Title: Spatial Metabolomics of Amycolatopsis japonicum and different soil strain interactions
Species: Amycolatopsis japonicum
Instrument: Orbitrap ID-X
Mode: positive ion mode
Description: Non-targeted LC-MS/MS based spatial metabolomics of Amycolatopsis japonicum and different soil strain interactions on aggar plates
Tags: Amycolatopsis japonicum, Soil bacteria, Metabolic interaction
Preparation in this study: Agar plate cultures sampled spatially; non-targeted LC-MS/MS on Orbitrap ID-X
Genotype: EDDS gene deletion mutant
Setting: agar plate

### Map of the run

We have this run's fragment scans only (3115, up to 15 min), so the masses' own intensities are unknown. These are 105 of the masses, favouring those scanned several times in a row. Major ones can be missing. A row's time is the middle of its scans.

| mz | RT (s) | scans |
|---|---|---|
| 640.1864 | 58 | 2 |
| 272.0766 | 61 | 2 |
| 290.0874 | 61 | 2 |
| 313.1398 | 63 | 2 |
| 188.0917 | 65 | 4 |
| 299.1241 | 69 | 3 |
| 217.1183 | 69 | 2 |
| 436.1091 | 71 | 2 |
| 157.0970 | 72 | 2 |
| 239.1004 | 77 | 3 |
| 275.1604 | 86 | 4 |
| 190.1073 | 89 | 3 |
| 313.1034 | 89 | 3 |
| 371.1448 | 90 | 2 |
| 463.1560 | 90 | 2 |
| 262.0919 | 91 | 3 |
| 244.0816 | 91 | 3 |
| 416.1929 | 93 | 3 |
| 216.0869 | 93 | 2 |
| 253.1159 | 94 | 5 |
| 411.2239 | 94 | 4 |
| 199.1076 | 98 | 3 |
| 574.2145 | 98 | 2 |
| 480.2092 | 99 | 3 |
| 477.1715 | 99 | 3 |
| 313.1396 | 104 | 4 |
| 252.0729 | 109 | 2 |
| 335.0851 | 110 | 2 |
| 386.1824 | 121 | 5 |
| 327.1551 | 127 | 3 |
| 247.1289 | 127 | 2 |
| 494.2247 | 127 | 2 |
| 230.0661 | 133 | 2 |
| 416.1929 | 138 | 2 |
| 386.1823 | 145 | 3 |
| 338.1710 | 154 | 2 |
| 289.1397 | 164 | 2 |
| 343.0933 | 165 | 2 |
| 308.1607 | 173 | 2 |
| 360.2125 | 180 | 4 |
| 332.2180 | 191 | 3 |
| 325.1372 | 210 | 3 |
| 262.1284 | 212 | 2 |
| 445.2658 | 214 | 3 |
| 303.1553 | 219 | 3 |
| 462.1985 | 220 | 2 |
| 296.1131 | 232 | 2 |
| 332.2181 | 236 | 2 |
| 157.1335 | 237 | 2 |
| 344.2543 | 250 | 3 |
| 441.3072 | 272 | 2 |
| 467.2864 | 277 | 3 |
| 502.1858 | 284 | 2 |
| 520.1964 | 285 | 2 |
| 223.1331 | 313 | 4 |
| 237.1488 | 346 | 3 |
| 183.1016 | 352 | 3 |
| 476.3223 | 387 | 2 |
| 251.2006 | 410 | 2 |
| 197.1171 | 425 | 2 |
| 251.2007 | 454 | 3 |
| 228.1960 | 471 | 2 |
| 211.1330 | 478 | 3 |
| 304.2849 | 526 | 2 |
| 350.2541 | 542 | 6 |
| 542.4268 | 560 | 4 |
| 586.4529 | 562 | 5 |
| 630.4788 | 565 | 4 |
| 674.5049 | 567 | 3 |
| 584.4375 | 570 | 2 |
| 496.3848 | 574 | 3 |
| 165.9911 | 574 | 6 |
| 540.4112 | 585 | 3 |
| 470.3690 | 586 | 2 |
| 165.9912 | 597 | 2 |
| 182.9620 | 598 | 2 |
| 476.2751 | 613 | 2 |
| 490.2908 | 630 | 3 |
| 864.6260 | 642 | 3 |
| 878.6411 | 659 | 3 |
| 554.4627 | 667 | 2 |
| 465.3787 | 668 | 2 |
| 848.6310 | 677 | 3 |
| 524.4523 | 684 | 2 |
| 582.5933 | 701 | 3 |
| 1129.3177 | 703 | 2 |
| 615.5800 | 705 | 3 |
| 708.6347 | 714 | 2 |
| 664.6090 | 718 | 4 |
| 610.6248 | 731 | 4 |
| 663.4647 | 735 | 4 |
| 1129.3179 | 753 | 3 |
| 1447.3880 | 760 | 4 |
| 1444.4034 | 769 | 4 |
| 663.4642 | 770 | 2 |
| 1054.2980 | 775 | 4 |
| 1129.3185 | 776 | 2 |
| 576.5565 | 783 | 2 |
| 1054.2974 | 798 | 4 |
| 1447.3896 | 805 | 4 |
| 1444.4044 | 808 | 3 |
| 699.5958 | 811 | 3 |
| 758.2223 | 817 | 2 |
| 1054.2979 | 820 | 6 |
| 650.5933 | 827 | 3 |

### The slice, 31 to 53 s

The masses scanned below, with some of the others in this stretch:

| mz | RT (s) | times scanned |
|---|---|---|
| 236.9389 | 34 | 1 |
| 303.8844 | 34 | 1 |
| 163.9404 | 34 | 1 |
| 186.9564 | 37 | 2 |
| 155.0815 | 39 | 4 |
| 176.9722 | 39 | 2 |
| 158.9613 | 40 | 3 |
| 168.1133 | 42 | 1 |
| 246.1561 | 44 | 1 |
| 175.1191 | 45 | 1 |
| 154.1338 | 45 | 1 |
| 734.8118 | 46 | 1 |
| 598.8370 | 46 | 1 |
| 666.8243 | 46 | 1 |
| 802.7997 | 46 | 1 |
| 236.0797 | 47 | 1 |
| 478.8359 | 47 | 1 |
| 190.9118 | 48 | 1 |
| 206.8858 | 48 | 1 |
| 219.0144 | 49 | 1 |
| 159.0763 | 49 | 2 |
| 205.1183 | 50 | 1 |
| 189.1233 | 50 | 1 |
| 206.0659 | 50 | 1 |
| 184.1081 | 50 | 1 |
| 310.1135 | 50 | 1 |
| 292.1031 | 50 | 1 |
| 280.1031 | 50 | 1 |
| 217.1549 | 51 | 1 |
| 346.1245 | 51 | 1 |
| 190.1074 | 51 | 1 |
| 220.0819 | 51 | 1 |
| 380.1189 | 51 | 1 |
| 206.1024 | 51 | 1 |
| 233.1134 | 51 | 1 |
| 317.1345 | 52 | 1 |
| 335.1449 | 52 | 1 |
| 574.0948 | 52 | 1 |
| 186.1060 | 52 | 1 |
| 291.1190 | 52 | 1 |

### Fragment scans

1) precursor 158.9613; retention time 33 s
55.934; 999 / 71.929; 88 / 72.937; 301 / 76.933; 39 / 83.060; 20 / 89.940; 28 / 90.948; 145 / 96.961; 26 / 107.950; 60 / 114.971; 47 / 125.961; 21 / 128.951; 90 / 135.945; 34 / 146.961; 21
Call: Likely salt cluster ion.

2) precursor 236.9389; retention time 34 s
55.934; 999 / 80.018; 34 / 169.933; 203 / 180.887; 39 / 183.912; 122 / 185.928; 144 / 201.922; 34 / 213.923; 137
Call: Likely inorganic or metal-containing ion.

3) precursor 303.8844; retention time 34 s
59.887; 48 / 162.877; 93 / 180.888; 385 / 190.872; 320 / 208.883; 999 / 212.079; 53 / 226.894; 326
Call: Likely inorganic or metal-containing ion.

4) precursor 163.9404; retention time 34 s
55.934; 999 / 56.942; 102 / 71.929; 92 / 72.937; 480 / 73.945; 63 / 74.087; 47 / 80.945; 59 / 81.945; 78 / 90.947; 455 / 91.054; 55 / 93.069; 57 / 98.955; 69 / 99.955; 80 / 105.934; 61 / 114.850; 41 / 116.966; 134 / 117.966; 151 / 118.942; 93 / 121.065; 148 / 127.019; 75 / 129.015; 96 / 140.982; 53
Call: Likely inorganic or metal-containing ion.

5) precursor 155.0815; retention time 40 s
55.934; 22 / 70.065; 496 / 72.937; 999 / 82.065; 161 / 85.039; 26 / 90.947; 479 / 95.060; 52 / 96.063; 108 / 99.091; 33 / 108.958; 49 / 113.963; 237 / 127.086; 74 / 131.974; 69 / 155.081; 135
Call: Tentative composition C7H11N2O2+. Much of the strong signal is not assigned to this ion.

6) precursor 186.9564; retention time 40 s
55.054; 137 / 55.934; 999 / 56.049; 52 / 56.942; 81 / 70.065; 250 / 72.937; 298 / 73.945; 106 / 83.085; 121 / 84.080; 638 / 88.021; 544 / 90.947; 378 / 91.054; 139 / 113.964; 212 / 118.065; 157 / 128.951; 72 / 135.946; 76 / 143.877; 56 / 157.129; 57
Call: Likely inorganic or metal-containing ion.

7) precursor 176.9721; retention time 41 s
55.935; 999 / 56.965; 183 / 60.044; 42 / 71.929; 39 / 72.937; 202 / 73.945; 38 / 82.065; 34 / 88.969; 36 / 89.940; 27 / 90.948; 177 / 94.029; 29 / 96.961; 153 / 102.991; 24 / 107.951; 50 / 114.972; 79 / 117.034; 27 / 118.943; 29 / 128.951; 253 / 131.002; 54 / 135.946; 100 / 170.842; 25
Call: Likely inorganic or metal-containing ion.

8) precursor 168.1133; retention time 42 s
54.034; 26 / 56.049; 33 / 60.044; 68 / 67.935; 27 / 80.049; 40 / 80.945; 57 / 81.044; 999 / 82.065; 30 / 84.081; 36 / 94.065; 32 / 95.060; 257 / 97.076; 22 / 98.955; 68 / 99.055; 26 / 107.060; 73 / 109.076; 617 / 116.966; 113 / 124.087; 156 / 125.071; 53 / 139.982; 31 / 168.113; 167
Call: Level 3: related to the [M+H]+ ion of Histidinol, NC(CO)Cc1cnc[nH]1, with +C2H2 (+26.0157 Da). 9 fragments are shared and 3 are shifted. Formula C8H13N3O, [M+H]+. Suggests C2H2 more (two carbons and a double bond). The formula is firmer than the structure.
Peak assignments:
- 54.034 C3H4N+
- 56.049 C3H6N+
- 60.044 C2H6NO+
- 80.049 C5H6N+ loss of C3H8N2O
- 81.044 C4H5N2+ loss of C4H9NO
- 82.065 C5H8N+ loss of C3H6N2O
- 94.065 C6H8N+ loss of C2H6N2O
- 95.060 C5H7N2+ loss of C3H7NO
- 97.076 C5H9N2+ loss of C3H5NO
- 99.055 C4H7N2O+ loss of C4H7N
- 107.060 C6H7N2+ loss of C2H7NO
- 109.076 C6H9N2+ loss of C2H5NO
- 124.087 C6H10N3+ loss of C2H4O
- 125.071 C6H9N2O+ loss of C2H5N
- 168.113 C8H14N3O+ (precursor)

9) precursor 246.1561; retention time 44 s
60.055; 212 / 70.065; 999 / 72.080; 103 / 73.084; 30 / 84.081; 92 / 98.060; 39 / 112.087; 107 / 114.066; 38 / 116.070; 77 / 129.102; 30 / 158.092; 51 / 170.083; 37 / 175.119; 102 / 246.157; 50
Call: Level 3: related to the [M+H]+ ion of 2-(2-amino-5-carbamimidamidopentanamido)-3-methylpentanoic acid, CCC(C)C(NC(=O)C(N)CCCN=C(N)N)C(=O)O, with -C3H6 (-42.0470 Da). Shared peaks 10, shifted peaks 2. Ion C9H20N5O3+, neutral C9H19N5O3. The link is tentative.
Peak assignments:
- 70.065 C4H8N+
- 72.080 C4H10N+
- 84.081 C5H10N+
- 98.060 C5H8NO+
- 112.087 C5H10N3+
- 114.066 C4H8N3O+
- 116.070 C5H10NO2+
- 129.102 C6H13N2O+
- 158.092 C6H12N3O2+ loss of C3H8N2O
- 175.119 C6H15N4O2+ loss of C3H5NO
- 246.157 C9H20N5O3+ (precursor)

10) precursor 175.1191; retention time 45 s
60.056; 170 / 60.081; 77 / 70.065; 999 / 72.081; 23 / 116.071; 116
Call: [M+H]+ of C6H14N4O2, probably Arginine, NC(N)=NCCCC(N)C(=O)O. Likely class: Carboxylic acids and derivatives.
Peak assignments:
- 60.081 C3H10N+
- 70.065 C4H8N+
- 116.071 C5H10NO2+ from *CCCC(N)C(=O)O
Possible structures for C6H14N4O2 [M+H]+ (probability):
- Arginine, NC(N)=NCCCC(N)C(=O)O 0.89
- none of these 0.11

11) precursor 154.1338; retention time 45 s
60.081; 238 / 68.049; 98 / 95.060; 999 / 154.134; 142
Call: [M]+ of C8H16N3; best candidate, uncertain: 2-(1H-imidazol-5-yl)ethyl-trimethylazanium, C[N+](C)(C)CCc1cnc[nH]1.
Peak assignments:
- 60.081 C3H10N+ loss of C5H6N2
- 68.049 C4H6N+ loss of C4H10N2
- 95.060 C5H7N2+ loss of C3H9N
- 154.134 C8H16N3+ (precursor)
Possible structures for C8H16N3 [M]+ (probability):
- 2-(1H-imidazol-5-yl)ethyl-trimethylazanium, C[N+](C)(C)CCc1cnc[nH]1 0.64
- none of these 0.36

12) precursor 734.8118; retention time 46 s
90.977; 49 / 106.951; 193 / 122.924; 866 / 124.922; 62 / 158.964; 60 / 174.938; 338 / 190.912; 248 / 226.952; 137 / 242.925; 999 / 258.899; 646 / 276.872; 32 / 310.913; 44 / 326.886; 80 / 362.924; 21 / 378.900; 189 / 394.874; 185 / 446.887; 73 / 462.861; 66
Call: Reads as salt cluster ion (C10O10F15Na4K2+).

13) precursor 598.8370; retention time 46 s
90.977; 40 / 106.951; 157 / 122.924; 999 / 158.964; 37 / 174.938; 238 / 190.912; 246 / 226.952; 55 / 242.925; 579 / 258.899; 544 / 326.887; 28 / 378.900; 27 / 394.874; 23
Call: Likely inorganic or metal-containing ion.

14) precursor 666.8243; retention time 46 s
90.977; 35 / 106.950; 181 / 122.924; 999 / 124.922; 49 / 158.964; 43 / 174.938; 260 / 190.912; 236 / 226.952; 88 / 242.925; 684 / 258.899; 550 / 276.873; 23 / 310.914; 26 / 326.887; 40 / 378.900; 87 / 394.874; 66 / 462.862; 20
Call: Likely inorganic or metal-containing ion.

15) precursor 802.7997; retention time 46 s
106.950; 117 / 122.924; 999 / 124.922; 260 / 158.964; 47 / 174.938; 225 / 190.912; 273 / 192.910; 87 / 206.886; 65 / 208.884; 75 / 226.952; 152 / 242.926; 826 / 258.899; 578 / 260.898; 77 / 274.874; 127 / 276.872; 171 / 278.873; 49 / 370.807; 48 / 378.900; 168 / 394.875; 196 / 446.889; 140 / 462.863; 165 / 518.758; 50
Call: Reads as salt cluster ion (C11H7O18F6Na8K2+).

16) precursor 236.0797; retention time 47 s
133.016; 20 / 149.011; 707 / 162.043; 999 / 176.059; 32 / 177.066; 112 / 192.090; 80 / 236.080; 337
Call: Tentative composition C9H15KN3O2+. This ion alone may not settle the call.
Peak assignments:
- 149.011 C5H6KN2O+ loss of C4H9NO
- 162.043 C6H9KN3+ loss of C3H6O2
- 192.090 C8H15KN3+ loss of CO2
- 236.080 C9H15KN3O2+ (precursor)

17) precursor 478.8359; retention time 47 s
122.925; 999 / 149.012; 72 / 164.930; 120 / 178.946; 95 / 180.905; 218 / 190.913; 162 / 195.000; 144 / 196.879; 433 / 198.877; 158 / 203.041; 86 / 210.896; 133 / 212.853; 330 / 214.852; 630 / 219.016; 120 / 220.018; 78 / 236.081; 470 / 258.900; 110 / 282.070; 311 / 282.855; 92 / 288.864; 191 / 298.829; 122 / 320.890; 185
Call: Likely inorganic or metal-containing ion.

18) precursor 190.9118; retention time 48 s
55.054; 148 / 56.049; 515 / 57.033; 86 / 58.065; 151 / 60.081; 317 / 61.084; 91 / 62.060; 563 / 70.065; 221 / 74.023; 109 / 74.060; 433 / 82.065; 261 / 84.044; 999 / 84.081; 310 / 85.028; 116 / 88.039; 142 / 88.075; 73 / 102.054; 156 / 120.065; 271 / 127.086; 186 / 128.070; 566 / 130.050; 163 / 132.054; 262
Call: No confident formula. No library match.

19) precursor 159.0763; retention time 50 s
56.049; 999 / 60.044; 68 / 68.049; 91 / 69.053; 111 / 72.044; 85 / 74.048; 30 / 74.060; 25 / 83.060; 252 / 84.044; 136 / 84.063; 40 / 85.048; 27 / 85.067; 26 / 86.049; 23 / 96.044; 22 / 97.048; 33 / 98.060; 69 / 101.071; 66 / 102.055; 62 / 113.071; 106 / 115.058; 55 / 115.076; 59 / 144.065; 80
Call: Ion formula C6H11N2O3+; adduct and structure open.
Peak assignments:
- 56.049 C3H6N+
- 60.044 C2H6NO+ loss of C4H5NO2
- 68.049 C4H6N+ loss of C2H5NO3
- 72.044 C3H6NO+ loss of C3H5NO2
- 83.060 C4H7N2+ loss of C2H4O3
- 84.044 C4H6NO+ loss of C2H5NO2
- 98.060 C5H8NO+ loss of CH3NO2
- 101.071 C4H9N2O+ loss of C2H2O2
- 102.055 C4H8NO2+ loss of C2H3NO
- 113.071 C5H9N2O+ loss of CH2O2

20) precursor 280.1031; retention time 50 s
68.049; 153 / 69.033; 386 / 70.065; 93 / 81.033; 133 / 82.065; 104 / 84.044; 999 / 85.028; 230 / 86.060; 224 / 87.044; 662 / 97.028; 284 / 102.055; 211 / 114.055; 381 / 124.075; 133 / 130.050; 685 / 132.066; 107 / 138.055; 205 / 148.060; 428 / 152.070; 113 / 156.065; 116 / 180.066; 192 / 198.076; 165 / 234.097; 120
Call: Ion C10H18NO8+, likely [M+H]+ of C10H17NO8; structure open. Likely class: Carboxylic acids and derivatives.
Peak assignments:
- 68.049 C4H6N+
- 69.033 C4H5O+
- 70.065 C4H8N+
- 81.033 C5H5O+
- 82.065 C5H8N+
- 84.044 C4H6NO+
- 85.028 C4H5O2+
- 86.060 C4H8NO+
- 87.044 C4H7O2+
- 97.028 C5H5O2+
- 102.055 C4H8NO2+
- 114.055 C5H8NO2+
- 124.075 C7H10NO+
- 130.050 C5H8NO3+
- 132.066 C5H10NO3+
- 138.055 C7H8NO2+
- 148.060 C5H10NO4+
- 152.070 C8H10NO2+
- 156.065 C7H10NO3+
- 180.066 C9H10NO3+
- 198.076 C9H12NO4+
- 234.097 C9H16NO6+ loss of CH2O2

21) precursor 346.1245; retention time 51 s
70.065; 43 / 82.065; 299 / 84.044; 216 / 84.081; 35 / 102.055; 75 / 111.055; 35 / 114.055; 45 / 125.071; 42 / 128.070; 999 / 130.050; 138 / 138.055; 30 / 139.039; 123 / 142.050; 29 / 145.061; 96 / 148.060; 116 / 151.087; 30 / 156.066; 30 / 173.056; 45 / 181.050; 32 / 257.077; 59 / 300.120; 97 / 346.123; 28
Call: Ion C13H20N3O8+, likely [M+H]+ of C13H19N3O8; structure open.
Peak assignments:
- 70.065 C4H8N+
- 82.065 C5H8N+
- 84.044 C4H6NO+
- 102.055 C4H8NO2+
- 114.055 C5H8NO2+
- 125.071 C6H9N2O+
- 128.070 C6H10NO2+
- 130.050 C5H8NO3+
- 139.039 C7H7O3+
- 145.061 C5H9N2O3+
- 148.060 C5H10NO4+
- 173.056 C6H9N2O4+
- 257.077 C10H13N2O6+ loss of C3H7NO2
- 300.120 C12H18N3O6+ loss of CH2O2
- 346.123 C13H20N3O8+ (precursor)

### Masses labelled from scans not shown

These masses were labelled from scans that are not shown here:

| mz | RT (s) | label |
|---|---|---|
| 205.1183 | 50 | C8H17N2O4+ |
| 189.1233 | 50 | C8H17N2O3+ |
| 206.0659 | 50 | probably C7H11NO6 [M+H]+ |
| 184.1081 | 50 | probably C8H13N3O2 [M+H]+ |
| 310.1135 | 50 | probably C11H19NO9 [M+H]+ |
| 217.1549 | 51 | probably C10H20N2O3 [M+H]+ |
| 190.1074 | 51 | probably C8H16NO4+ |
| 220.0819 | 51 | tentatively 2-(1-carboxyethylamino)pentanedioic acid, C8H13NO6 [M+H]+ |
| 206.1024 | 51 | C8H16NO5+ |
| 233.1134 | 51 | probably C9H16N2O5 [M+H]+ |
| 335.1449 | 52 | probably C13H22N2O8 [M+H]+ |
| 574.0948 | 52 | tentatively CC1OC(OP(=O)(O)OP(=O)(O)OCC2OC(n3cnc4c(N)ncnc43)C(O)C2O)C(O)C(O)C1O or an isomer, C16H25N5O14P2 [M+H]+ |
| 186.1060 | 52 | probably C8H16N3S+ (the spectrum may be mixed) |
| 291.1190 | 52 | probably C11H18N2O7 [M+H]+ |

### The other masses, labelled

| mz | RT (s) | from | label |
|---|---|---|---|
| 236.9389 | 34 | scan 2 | probably an inorganic or metal-containing ion |
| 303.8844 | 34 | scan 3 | probably an inorganic or metal-containing ion |
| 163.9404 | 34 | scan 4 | probably an inorganic or metal-containing ion |
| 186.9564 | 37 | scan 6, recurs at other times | probably an inorganic or metal-containing ion (perhaps background, or a peak's tail) |
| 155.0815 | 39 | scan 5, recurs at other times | tentatively C7H11N2O2+ (the spectrum may be mixed) (perhaps background, or a peak's tail) |
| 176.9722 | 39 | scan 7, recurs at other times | probably an inorganic or metal-containing ion (perhaps background, or a peak's tail) |
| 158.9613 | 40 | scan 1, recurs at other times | probably a salt cluster ion (perhaps background, or a peak's tail) |
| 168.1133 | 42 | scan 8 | probably C8H13N3O [M+H]+ |
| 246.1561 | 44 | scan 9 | probably C9H19N5O3 [M+H]+ |
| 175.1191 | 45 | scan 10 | likely Arginine, C6H14N4O2 [M+H]+ |
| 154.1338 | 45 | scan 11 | tentatively 2-(1H-imidazol-5-yl)ethyl-trimethylazanium, C8H16N3 [M]+ |
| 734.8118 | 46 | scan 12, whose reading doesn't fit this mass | not assigned |
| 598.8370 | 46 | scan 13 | probably an inorganic or metal-containing ion |
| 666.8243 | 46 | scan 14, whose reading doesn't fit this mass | not assigned |
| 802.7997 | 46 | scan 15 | probably a salt cluster ion |
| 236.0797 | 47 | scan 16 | tentatively C9H15KN3O2+ |
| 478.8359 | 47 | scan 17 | probably an inorganic or metal-containing ion |
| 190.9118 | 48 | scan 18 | not assigned |
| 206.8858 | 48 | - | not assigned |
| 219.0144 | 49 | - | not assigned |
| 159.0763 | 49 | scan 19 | C6H11N2O3+ |
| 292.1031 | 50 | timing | probably [M+H-H2O]+ of the molecule that gives 310.1135 (C11H19NO9) |
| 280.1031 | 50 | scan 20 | probably C10H17NO8 [M+H]+ |
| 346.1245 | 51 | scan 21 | probably C13H19N3O8 [M+H]+ |
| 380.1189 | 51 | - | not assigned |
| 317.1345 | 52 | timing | probably [M+H-H2O]+ of the molecule that gives 335.1449 (C13H22N2O8) |

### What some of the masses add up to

- At 50 s, 2 masses probably come from one molecule, C11H19NO9: 310.1135 [M+H]+ and 292.1031 [M+H-H2O]+.
- At 52 s, 2 masses probably come from one molecule, C13H22N2O8: 335.1449 [M+H]+ and 317.1345 [M+H-H2O]+.